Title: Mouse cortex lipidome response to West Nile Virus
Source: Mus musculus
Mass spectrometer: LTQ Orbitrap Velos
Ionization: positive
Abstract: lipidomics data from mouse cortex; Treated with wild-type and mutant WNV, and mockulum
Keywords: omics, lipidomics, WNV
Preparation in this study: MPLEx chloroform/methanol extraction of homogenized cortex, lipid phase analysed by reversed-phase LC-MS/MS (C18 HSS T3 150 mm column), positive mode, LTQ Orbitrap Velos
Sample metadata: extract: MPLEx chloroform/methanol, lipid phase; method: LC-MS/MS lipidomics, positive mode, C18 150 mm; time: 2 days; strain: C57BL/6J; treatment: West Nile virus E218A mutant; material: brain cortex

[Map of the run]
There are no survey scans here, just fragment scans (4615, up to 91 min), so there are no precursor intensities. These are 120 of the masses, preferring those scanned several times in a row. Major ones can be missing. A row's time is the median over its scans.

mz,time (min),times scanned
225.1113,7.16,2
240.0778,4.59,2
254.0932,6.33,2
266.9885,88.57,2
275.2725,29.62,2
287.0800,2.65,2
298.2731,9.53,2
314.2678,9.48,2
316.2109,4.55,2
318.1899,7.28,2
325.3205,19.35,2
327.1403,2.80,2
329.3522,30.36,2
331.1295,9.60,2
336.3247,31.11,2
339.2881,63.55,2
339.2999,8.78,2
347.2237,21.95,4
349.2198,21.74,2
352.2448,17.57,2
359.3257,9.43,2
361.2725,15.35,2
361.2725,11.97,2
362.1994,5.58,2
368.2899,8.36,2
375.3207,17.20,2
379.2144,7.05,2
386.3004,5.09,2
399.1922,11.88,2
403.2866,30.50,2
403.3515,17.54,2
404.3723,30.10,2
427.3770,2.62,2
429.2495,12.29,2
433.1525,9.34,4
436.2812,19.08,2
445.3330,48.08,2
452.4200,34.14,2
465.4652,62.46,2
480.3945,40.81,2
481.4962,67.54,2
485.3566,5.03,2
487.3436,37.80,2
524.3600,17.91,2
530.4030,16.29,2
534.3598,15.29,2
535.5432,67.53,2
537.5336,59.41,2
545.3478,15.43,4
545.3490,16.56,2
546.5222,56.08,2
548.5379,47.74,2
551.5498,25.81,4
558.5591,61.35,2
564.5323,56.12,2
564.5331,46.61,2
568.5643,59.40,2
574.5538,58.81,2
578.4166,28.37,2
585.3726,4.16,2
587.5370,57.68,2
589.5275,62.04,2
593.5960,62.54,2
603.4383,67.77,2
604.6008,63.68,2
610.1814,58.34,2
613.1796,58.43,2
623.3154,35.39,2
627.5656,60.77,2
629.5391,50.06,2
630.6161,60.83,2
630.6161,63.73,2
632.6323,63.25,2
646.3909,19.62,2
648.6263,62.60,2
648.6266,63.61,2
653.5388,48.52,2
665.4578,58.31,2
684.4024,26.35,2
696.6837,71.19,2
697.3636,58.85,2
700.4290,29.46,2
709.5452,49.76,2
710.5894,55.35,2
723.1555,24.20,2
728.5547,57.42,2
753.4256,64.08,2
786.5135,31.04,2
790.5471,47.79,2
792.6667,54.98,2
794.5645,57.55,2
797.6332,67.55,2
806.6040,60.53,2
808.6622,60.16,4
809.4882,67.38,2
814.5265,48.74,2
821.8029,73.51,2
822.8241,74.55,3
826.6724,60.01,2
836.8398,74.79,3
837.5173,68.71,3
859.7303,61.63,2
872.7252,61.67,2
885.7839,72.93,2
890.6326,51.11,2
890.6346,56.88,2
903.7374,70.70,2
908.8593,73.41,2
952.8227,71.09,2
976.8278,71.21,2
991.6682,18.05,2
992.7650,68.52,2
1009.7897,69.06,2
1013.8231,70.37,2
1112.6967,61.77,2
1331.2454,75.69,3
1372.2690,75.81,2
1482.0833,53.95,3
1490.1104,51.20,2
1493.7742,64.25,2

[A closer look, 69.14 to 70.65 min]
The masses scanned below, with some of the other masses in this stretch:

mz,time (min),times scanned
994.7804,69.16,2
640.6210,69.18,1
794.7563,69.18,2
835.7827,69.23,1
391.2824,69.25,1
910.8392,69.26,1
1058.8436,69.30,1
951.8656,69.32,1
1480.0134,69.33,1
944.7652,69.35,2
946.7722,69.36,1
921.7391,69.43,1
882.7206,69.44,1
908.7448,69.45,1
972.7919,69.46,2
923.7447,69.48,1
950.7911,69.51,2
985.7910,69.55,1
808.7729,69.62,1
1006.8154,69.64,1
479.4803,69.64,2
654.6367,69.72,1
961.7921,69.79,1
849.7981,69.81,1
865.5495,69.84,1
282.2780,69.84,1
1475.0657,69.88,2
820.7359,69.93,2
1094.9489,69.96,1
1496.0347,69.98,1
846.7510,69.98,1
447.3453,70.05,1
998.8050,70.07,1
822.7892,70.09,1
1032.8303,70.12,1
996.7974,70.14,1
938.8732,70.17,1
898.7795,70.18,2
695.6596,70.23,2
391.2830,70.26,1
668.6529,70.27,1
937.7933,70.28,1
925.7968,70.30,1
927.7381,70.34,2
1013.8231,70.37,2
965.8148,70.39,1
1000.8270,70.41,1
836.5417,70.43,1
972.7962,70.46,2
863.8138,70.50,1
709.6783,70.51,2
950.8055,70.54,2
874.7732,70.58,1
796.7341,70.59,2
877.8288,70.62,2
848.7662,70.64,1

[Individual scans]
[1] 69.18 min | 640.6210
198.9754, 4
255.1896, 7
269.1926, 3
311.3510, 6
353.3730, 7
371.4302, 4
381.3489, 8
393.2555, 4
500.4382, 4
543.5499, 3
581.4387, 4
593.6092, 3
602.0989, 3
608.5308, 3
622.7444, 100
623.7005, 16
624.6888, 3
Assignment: Best ion formula, uncertain: C40H82NO4+. A better scan would help confirm this. Much of the strong signal is not assigned to this ion.

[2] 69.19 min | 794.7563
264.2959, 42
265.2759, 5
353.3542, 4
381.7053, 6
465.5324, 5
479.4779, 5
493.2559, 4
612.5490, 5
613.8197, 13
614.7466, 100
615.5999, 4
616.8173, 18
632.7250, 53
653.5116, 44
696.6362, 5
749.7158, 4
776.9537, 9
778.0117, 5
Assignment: Best ion formula, uncertain: C50H100NO5+. A better scan would help confirm this.

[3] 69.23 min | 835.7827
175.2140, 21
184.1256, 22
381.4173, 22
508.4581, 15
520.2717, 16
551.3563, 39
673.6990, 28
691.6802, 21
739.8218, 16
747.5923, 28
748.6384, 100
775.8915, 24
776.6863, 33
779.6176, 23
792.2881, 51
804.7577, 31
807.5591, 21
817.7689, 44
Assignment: Best ion formula, uncertain: C52H103N2O5+. This ion alone may not settle the call.

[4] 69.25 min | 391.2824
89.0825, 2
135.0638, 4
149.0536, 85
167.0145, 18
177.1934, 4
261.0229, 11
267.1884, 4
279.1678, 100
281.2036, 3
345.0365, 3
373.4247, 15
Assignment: Best ion formula, uncertain: C24H39O4+. A better scan would help confirm this. Much of the strong signal is not assigned to this ion.

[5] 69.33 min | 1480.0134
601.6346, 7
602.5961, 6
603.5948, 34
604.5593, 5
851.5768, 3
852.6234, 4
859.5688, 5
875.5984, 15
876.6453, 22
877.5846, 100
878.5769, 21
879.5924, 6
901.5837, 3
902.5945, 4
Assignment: Best ion formula, uncertain: C81H150NaO17P2+. A better scan would help confirm this. Much of the strong signal is not assigned to this ion.

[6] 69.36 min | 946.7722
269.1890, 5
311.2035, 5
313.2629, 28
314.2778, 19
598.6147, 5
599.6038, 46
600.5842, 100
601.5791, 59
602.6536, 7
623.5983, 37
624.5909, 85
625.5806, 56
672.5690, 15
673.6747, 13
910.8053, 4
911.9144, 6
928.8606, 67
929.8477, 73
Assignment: Best ion formula, uncertain: C61H102NO6+. What was isolated is the M+2 isotope of that ion. Confidence 0.77.

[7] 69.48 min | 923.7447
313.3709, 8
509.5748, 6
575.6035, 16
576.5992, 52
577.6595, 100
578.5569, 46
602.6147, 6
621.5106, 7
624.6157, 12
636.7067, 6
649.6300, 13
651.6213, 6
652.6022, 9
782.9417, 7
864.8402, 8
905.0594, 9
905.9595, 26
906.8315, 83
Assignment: Best ion formula, uncertain: C57H104KO6+. A better scan would help confirm this.

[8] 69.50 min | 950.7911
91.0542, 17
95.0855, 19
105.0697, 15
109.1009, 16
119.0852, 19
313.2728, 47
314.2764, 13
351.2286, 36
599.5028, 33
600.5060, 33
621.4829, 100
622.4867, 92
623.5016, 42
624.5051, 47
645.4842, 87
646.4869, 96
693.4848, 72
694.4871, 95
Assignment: Fragments with one fitting formula: 119.0852 C9H11+, 109.1009 C8H13+, 105.0697 C8H9+, 95.0855 C7H11+, 91.0542 C7H7+. No confident formula. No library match.

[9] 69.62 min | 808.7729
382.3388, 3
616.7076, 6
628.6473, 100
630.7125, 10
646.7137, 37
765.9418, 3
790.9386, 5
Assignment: Best ion formula, uncertain: C51H102NO5+. A better scan would help confirm this.

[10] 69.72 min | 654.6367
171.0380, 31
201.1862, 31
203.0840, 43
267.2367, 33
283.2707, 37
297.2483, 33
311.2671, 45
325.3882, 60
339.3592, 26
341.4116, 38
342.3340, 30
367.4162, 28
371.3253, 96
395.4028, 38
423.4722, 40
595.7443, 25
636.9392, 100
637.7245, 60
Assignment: Best ion formula, uncertain: C41H84NO4+. A better scan would help confirm this. Much of the strong signal is not assigned to this ion.

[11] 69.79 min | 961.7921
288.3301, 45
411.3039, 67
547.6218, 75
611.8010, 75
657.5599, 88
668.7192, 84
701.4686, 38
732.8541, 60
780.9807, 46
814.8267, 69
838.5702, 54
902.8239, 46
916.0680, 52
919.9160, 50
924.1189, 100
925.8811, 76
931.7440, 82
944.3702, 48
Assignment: Best ion formula, uncertain: C61H105N2O6+. This ion alone may not settle the call.

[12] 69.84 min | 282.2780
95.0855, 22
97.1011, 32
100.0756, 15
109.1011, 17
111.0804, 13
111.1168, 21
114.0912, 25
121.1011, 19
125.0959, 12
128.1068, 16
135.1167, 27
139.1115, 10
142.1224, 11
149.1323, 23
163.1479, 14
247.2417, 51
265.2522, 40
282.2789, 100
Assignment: Tentatively the lipid FA 18:1 amide (C18H35NO, [M+H]+). Confidence 0.53.
Peak assignments:
- 95.0855 C7H11+
- 97.1011 C7H13+
- 100.0756 C5H10NO+
- 109.1011 C8H13+
- 111.0804 C7H11O+
- 111.1168 C8H15+
- 114.0912 C6H12NO+
- 121.1011 C9H13+
- 125.0959 C8H13O+
- 128.1068 C7H14NO+
- 135.1167 C10H15+
- 139.1115 C9H15O+
- 142.1224 C8H16NO+
- 149.1323 C11H17+
- 247.2417 C18H31+ loss of H2O + NH3
- 265.2522 C18H33O+ loss of NH3
- 282.2789 C18H36NO+ (precursor)

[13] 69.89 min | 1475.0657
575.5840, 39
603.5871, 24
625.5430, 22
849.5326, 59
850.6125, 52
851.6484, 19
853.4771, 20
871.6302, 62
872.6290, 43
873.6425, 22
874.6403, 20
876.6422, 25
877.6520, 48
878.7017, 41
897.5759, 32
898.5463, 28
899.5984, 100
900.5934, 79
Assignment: Best ion formula, uncertain: C81H154NO17P2+. A better scan would help confirm this. Much of the strong signal is not assigned to this ion.

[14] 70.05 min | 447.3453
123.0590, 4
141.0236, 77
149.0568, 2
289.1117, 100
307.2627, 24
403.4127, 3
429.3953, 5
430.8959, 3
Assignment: Best ion formula, uncertain: C28H47O4+. A better scan would help confirm this. Much of the strong signal is not assigned to this ion.

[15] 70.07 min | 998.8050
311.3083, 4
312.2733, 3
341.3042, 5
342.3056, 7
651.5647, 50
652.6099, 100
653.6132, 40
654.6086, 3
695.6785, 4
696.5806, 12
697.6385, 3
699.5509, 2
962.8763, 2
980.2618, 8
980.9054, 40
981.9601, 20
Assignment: Best ion formula, uncertain: C65H106NO6+. What was isolated is the M+2 isotope of that ion.

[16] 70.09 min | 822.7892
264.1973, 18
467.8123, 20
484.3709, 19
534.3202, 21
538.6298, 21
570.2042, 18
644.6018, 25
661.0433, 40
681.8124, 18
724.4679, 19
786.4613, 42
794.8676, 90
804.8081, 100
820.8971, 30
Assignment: Best ion formula, uncertain: C52H104NO5+. A better scan would help confirm this.

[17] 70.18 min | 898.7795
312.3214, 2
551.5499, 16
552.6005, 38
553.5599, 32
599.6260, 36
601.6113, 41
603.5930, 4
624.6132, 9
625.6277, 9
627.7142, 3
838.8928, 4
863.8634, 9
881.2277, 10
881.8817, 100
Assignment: Best ion formula, uncertain: C57H104NO6+. A better scan would help confirm this.

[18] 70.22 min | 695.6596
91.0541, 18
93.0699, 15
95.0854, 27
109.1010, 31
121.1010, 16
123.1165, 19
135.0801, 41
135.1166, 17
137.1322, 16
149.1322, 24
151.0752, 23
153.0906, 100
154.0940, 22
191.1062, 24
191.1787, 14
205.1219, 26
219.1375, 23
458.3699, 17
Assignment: Fragments with one fitting formula: 149.1322 C11H17+, 137.1322 C10H17+, 135.1166 C10H15+, 135.0801 C9H11O+, 123.1165 C9H15+, 121.1010 C9H13+, 109.1010 C8H13+, 95.0854 C7H11+, 93.0699 C7H9+, 91.0541 C7H7+. No confident formula. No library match.

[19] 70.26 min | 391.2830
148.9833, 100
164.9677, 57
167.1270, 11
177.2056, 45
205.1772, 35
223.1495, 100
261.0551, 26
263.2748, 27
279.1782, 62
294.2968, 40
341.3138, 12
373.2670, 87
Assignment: Best ion formula, uncertain: C24H39O4+. A better scan would help confirm this. Much of the strong signal is not assigned to this ion.

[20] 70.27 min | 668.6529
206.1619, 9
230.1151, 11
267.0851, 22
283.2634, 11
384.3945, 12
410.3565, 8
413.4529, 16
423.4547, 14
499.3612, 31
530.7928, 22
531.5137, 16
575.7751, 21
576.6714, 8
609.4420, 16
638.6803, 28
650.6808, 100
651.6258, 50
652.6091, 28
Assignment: Best ion formula, uncertain: C42H86NO4+.

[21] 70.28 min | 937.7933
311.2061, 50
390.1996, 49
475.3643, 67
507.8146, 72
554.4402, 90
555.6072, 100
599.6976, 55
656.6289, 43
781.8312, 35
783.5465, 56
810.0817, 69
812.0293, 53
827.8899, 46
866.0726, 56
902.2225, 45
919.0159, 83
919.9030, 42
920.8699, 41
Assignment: Best ion formula, uncertain: C59H105N2O6+. This ion alone may not settle the call.

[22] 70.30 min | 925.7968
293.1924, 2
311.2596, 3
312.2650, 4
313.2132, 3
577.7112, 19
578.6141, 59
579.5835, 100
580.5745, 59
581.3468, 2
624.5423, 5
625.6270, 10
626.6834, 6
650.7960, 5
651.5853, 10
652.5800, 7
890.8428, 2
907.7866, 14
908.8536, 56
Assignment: Best ion formula, uncertain: C63H105O4+.

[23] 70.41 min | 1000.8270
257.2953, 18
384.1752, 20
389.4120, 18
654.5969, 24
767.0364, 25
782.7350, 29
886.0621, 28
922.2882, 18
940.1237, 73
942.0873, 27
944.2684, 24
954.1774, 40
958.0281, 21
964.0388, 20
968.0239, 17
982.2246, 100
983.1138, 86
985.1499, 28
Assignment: Best ion formula, uncertain: C65H110NO6+.

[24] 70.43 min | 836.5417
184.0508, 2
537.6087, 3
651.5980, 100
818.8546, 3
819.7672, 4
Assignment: The ion is C46H79NO10P+. A better scan would help confirm this.

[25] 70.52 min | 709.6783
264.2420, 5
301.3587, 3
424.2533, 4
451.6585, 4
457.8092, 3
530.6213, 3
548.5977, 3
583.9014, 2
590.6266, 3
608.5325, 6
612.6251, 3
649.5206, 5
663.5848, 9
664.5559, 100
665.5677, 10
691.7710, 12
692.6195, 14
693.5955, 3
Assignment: Best ion formula, uncertain: C44H89N2O4+. This ion alone may not settle the call. Much of the strong signal is not assigned to this ion.

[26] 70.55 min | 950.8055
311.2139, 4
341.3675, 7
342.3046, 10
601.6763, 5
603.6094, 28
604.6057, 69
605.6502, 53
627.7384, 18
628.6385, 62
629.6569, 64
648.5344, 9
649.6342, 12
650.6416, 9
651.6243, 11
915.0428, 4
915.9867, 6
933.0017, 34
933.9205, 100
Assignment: Best ion formula, uncertain: C61H106NO6+. What was isolated is the M+2 isotope of that ion.

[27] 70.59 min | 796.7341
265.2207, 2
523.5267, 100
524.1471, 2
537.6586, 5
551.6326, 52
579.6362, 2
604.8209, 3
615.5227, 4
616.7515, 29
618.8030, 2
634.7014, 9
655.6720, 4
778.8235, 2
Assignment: The ion is C49H98NO6+. A better scan would help confirm this.

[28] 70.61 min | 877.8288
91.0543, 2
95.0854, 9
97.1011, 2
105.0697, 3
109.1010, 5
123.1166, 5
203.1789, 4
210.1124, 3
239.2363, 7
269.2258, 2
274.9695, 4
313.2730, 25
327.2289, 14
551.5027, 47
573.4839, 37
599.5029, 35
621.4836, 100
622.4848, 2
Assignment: Best ion formula, uncertain: C55H109N2O5+. This ion alone may not settle the call.

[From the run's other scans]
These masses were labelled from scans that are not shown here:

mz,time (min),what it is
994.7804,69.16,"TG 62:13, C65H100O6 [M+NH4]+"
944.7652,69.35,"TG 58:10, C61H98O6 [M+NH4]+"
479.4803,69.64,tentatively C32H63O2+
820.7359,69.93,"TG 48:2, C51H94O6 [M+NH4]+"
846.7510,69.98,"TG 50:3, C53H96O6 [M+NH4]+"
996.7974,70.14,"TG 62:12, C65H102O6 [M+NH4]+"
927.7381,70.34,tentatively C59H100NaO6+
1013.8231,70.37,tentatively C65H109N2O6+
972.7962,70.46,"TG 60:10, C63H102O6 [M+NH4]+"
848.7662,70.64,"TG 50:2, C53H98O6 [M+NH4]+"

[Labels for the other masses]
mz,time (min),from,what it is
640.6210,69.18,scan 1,tentatively C40H82NO4+ (the spectrum may be mixed)
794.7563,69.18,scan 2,tentatively C50H100NO5+
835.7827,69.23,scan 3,tentatively C52H103N2O5+
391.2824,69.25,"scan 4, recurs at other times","tentatively C24H39O4+ (the spectrum may be mixed) (perhaps background, or a peak's tail)"
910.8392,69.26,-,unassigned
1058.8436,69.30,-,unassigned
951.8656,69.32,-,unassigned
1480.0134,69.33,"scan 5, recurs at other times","tentatively C81H150NaO17P2+ (the spectrum may be mixed) (perhaps background, or a peak's tail)"
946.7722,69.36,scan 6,perhaps an isotope peak of C61H102NO6+
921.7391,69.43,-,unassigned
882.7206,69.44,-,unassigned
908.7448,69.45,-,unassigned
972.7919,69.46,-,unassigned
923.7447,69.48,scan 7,tentatively C57H104KO6+
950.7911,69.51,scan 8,unassigned
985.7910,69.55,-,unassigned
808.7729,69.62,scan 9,tentatively C51H102NO5+
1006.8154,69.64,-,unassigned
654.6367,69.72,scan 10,tentatively C41H84NO4+ (the spectrum may be mixed)
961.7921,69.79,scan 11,tentatively C61H105N2O6+
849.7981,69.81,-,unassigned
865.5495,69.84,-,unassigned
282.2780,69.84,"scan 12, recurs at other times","tentatively FA 18:1 amide, C18H35NO [M+H]+, usually a lab contaminant (perhaps background, or a peak's tail)"
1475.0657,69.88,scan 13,tentatively C81H154NO17P2+ (the spectrum may be mixed)
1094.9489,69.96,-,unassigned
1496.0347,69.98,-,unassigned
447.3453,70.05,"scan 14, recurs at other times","tentatively C28H47O4+ (the spectrum may be mixed) (perhaps background, or a peak's tail)"
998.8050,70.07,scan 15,perhaps an isotope peak of C65H106NO6+
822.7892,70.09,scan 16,tentatively C52H104NO5+
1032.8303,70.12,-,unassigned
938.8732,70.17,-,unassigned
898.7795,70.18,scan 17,tentatively C57H104NO6+
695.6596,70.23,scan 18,unassigned
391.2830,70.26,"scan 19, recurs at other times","tentatively C24H39O4+ (the spectrum may be mixed) (perhaps background, or a peak's tail)"
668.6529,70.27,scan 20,tentatively C42H86NO4+
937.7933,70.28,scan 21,tentatively C59H105N2O6+
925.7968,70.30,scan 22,tentatively C63H105O4+
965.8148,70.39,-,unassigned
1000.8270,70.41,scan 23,tentatively C65H110NO6+
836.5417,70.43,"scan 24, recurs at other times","probably C46H79NO10P+ (perhaps background, or a peak's tail)"
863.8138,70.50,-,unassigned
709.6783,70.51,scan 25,tentatively C44H89N2O4+ (the spectrum may be mixed)
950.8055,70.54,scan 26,perhaps an isotope peak of C61H106NO6+
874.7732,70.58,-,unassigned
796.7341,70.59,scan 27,probably C49H98NO6+
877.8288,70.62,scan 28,tentatively C55H109N2O5+